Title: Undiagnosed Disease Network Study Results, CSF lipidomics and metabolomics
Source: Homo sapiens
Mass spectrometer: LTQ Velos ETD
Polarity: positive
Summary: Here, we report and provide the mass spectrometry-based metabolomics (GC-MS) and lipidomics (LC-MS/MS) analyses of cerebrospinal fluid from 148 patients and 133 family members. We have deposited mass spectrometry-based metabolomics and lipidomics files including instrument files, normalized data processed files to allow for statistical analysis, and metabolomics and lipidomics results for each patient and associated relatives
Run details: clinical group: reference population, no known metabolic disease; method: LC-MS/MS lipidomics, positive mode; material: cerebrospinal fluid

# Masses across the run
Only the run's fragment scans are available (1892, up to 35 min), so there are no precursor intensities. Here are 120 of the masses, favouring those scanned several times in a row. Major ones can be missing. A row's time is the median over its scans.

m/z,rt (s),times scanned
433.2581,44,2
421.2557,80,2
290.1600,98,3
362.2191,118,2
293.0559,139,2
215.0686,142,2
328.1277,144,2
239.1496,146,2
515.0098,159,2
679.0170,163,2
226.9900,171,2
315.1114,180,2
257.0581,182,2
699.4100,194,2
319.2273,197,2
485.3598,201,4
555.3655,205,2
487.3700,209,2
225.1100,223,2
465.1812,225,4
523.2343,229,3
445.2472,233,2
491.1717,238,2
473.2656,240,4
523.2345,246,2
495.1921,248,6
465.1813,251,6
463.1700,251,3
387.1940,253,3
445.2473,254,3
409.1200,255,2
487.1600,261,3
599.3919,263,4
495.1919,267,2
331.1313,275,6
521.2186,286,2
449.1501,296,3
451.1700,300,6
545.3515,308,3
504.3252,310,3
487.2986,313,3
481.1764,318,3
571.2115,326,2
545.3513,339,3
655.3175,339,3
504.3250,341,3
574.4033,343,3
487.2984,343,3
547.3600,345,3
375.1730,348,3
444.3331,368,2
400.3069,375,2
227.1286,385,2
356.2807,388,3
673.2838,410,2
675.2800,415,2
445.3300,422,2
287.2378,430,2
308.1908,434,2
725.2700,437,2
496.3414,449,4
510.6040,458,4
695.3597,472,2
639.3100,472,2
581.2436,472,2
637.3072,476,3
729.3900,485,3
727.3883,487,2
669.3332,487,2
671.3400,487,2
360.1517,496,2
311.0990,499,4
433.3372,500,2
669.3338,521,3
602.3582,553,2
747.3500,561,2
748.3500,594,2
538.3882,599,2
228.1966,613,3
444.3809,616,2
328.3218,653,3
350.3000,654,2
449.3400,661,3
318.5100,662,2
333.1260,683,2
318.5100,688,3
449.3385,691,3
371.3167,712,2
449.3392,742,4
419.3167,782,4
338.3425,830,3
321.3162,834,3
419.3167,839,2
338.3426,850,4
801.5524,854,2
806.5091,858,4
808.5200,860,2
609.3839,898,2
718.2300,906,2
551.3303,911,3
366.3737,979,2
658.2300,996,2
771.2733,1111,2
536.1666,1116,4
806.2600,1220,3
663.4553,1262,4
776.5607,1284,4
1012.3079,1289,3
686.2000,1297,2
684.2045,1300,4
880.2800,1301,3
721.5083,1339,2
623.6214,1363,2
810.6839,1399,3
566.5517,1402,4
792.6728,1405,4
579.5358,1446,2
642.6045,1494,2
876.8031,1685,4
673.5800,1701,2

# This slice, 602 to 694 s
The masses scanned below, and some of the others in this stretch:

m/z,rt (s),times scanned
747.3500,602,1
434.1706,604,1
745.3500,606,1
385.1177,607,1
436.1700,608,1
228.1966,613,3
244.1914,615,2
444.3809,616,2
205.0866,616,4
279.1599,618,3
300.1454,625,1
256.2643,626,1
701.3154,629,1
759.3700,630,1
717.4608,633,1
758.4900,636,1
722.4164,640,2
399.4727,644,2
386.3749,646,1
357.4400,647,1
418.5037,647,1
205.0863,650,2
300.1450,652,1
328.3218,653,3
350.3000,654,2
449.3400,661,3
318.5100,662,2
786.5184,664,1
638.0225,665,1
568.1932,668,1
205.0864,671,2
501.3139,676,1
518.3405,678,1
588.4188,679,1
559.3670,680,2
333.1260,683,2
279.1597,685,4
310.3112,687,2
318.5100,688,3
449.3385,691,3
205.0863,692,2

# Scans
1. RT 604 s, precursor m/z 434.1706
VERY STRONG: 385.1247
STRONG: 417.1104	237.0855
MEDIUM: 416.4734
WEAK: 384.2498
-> Best ion formula, uncertain: C22H26F2N3O2S+. This scan alone may not settle the call.

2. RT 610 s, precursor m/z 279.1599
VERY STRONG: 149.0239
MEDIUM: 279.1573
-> Ion C16H23O4+, likely [M+H]+ of C16H22O4; structure open. Estimated probability 0.89. Class: Benzene and substituted derivatives. This scan alone may not settle the call.
Peaks:
  m/z 149.0239 C8H5O3+
  m/z 279.1573 precursor
Structure candidates for C16H22O4 [M+H]+, most likely first:
  Dibutyl phthalate, CCCCOC(=O)c1ccccc1C(=O)OCCCC 0.31
  Diisobutyl phthalate, CC(C)COC(=O)c1ccccc1C(=O)OCC(C)C 0.06
  Octyl hydrogen phthalate, CCCCCCCCOC(=O)c1ccccc1C(=O)O 0.05
  something else 0.58

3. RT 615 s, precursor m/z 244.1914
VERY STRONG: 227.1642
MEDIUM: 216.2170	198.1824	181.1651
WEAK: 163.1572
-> Best ion formula, uncertain: C13H26NO3+. Estimated probability 0.76.
Peaks:
  m/z 227.1642 C13H23O3+ (NH3 lost)

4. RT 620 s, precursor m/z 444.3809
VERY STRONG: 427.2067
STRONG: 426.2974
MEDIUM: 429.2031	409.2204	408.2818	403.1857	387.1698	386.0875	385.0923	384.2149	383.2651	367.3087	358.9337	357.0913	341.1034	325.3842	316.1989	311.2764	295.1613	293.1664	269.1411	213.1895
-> Likely siloxane background ion. This scan alone may not settle the call. Estimated probability 0.93.

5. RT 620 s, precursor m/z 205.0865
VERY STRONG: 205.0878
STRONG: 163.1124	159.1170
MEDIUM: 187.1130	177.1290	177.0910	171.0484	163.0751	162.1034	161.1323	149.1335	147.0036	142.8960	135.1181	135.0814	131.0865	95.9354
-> Best ion formula, uncertain: C12H13O3+. This scan alone may not settle the call.

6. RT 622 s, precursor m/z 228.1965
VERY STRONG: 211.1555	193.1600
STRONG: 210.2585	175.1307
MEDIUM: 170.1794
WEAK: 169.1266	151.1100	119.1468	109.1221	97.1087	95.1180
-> Best ion formula, uncertain: C13H26NO2+. This scan alone may not settle the call.

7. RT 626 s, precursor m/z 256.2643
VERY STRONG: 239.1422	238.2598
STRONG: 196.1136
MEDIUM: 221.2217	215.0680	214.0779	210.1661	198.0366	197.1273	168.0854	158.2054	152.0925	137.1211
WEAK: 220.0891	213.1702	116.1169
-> Best ion formula, uncertain: C16H34NO+. This scan alone may not settle the call.

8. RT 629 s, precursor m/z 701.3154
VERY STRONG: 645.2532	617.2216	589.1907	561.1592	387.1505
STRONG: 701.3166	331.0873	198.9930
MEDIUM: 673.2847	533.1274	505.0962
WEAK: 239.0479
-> Mass differences fit C2H4 to 673.2847, C4H8 to 645.2532. Formula: undetermined. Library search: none.

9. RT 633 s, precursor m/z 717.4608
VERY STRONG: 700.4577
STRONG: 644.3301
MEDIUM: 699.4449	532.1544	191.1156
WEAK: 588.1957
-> Likely Antioxidant TH-1790, Cc1cc(C(C)(C)C)c(O)c(C)c1Cn1c(=O)n(Cc2c(C)cc(C(C)(C)C)c(O)c2C)c(=O)n(Cc2c(C)cc(C(C)(C)C)c(O)c2C)c1=O (C42H57N3O6, [M+NH4]+). This scan alone may not settle the call. Estimated probability 0.76.
Peaks:
  m/z 700.4577 C42H60N4O5+•
Structure candidates for C42H57N3O6 [M+NH4]+, most likely first:
  Antioxidant TH-1790, Cc1cc(C(C)(C)C)c(O)c(C)c1Cn1c(=O)n(Cc2c(C)cc(C(C)(C)C)c(O)c2C)c(=O)n(Cc2c(C)cc(C(C)(C)C)c(O)c2C)c1=O 0.76
  something else 0.24

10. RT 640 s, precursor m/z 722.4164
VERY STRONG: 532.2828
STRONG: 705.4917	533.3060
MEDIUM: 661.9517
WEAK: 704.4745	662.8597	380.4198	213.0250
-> Tentatively Antioxidant TH-1790, Cc1cc(C(C)(C)C)c(O)c(C)c1Cn1c(=O)n(Cc2c(C)cc(C(C)(C)C)c(O)c2C)c(=O)n(Cc2c(C)cc(C(C)(C)C)c(O)c2C)c1=O (C42H57N3O6, [M+Na]+). Estimated probability 0.53. Class: Benzene and substituted derivatives. This scan alone may not settle the call.
Structure candidates for C42H57N3O6 [M+Na]+, most likely first:
  Antioxidant TH-1790, Cc1cc(C(C)(C)C)c(O)c(C)c1Cn1c(=O)n(Cc2c(C)cc(C(C)(C)C)c(O)c2C)c(=O)n(Cc2c(C)cc(C(C)(C)C)c(O)c2C)c1=O 0.53
  CCc1cc(Cn2c(=O)n(Cc3cc(CC)c(O)c(C(C)(C)C)c3)c(=O)n(Cc3cc(CC)c(O)c(C(C)(C)C)c3)c2=O)cc(C(C)(C)C)c1O 0.03
  CC(C)c1cc(Cn2c(=O)n(Cc3cc(C(C)C)c(O)c(C(C)C)c3)c(=O)n(Cc3cc(C(C)C)c(O)c(C(C)C)c3)c2=O)cc(C(C)C)c1O 0.03
  something else 0.41

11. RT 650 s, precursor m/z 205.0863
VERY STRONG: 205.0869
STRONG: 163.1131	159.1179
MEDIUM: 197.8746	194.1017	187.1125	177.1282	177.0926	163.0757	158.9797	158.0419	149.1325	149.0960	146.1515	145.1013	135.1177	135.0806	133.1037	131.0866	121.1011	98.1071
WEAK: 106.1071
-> Best ion formula, uncertain: C12H13O3+.

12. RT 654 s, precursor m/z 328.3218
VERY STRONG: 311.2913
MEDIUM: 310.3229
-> Ion formula C20H42NO2+; adduct and structure open.

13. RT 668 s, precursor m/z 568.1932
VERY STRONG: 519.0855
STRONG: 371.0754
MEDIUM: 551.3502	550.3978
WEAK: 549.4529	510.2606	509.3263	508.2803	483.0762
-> Likely siloxane background ion. This scan alone may not settle the call. Estimated probability 0.93.

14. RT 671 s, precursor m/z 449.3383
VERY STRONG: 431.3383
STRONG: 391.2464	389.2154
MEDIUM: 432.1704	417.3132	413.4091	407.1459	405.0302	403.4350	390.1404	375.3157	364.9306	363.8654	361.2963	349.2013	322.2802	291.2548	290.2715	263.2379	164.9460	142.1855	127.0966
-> Best ion formula, uncertain: C26H45N2O4+. This scan alone may not settle the call. Some main peaks are unassigned, so the spectrum may be mixed.

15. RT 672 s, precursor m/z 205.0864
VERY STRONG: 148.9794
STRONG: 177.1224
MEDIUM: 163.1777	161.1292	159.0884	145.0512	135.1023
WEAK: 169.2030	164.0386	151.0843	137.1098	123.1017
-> Best ion formula, uncertain: C12H13O3+. This scan alone may not settle the call. Some main peaks are unassigned, so the spectrum may be mixed.

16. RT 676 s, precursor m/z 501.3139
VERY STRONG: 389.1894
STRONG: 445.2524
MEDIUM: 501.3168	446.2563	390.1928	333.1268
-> Ion C30H46O4P+, likely [M+H]+ of C30H45O4P; structure open. Estimated probability 0.77.
Peaks:
  m/z 333.1268 C18H22O4P+
  m/z 389.1894 C22H30O4P+
  m/z 445.2524 C26H38O4P+ (C4H8 lost)
  m/z 501.3168 precursor
Structure candidates for C30H45O4P [M+H]+, most likely first:
  CC1c2cc(C(C)(C)C)cc(C(C)(C)C)c2OP(=O)(O)Oc2c1cc(C(C)(C)C)cc2C(C)(C)C 0.22
  Cc1c(C(C)(C)C)cc(C(C)(C)C)c2c1-c1c(C)c(C(C)(C)C)cc(C(C)(C)C)c1OP(=O)(O)O2 0.06
  CC(C)(C)c1cc2c(c(C(C)(C)C)c1)OP(=O)(O)Oc1c(cc(C(C)(C)C)cc1C(C)(C)C)CC2 0.04
  something else 0.68

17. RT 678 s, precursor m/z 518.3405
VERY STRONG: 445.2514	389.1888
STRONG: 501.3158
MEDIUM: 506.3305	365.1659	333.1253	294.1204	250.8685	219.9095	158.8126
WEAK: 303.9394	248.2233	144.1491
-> Comes out with scan 16, and together they fit one molecule, C30H45O4P, as [M+H]+ there and [M+NH4]+ here. The ion is then C30H49NO4P+.
Peaks:
  m/z 333.1253 C18H22O4P+
  m/z 389.1888 C22H30O4P+
  m/z 445.2514 C26H38O4P+ (C4H11N lost)
  m/z 501.3158 C30H46O4P+ (NH3 lost)

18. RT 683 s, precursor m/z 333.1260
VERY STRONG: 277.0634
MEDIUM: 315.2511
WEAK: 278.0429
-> Mass differences fit C4H8 to 277.0634. Candidate ion formulas, none certain: C18H22O4P+, score 0.26. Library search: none.

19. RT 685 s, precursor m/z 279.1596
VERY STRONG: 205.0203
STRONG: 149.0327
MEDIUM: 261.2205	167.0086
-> Best ion formula, uncertain: C16H23O4+. Some main peaks are unassigned, so the spectrum may be mixed.

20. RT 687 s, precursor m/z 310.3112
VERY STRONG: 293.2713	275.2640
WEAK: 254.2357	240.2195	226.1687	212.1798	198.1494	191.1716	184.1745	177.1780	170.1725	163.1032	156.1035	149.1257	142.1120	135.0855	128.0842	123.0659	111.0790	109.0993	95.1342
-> Best ion formula, uncertain: C20H40NO+.

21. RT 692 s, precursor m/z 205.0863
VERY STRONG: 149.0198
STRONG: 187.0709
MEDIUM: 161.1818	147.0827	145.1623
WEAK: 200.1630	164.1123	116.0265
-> Best ion formula, uncertain: C12H13O3+. Some main peaks are unassigned, so the spectrum may be mixed.

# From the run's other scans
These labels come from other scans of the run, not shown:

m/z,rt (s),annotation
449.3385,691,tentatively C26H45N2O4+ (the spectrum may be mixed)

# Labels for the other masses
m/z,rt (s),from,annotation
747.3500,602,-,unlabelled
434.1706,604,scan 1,tentatively C22H26F2N3O2S+
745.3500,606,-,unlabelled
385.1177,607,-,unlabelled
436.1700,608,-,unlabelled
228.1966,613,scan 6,tentatively C13H26NO2+
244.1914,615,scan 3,tentatively C13H26NO3+
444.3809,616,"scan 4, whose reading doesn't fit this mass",unlabelled
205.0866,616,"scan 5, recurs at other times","tentatively C12H13O3+ (perhaps background, or a peak's tail)"
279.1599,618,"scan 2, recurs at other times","probably C16H22O4 [M+H]+ (perhaps background, or a peak's tail)"
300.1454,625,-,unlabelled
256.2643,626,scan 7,tentatively C16H34NO+
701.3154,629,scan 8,unlabelled
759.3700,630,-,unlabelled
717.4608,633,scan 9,"likely Antioxidant TH-1790, C42H57N3O6 [M+NH4]+, usually a lab contaminant"
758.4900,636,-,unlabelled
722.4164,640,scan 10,"tentatively Antioxidant TH-1790, C42H57N3O6 [M+Na]+, usually a lab contaminant"
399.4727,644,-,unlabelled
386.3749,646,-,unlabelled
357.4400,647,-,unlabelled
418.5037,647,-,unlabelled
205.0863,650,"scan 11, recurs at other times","tentatively C12H13O3+ (perhaps background, or a peak's tail)"
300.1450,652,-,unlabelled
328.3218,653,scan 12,probably C20H42NO2+
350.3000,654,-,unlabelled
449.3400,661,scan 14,tentatively C26H45N2O4+ (the spectrum may be mixed)
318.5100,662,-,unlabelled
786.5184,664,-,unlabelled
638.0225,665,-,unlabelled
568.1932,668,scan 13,probably a siloxane background ion
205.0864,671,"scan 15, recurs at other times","tentatively C12H13O3+ (the spectrum may be mixed) (perhaps background, or a peak's tail)"
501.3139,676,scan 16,probably C30H45O4P [M+H]+
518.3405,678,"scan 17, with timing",probably [M+NH4]+ of the molecule that gives 501.3139 (C30H45O4P)
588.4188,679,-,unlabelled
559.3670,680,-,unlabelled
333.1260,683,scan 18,unlabelled
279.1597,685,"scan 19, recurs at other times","tentatively C16H23O4+ (the spectrum may be mixed) (perhaps background, or a peak's tail)"
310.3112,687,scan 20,tentatively C20H40NO+
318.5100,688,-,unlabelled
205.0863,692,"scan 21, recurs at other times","tentatively C12H13O3+ (the spectrum may be mixed) (perhaps background, or a peak's tail)"

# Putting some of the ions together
- At 676 s, 2 masses probably come from one molecule, C30H45O4P: 501.3139 [M+H]+ and 518.3405 [M+NH4]+.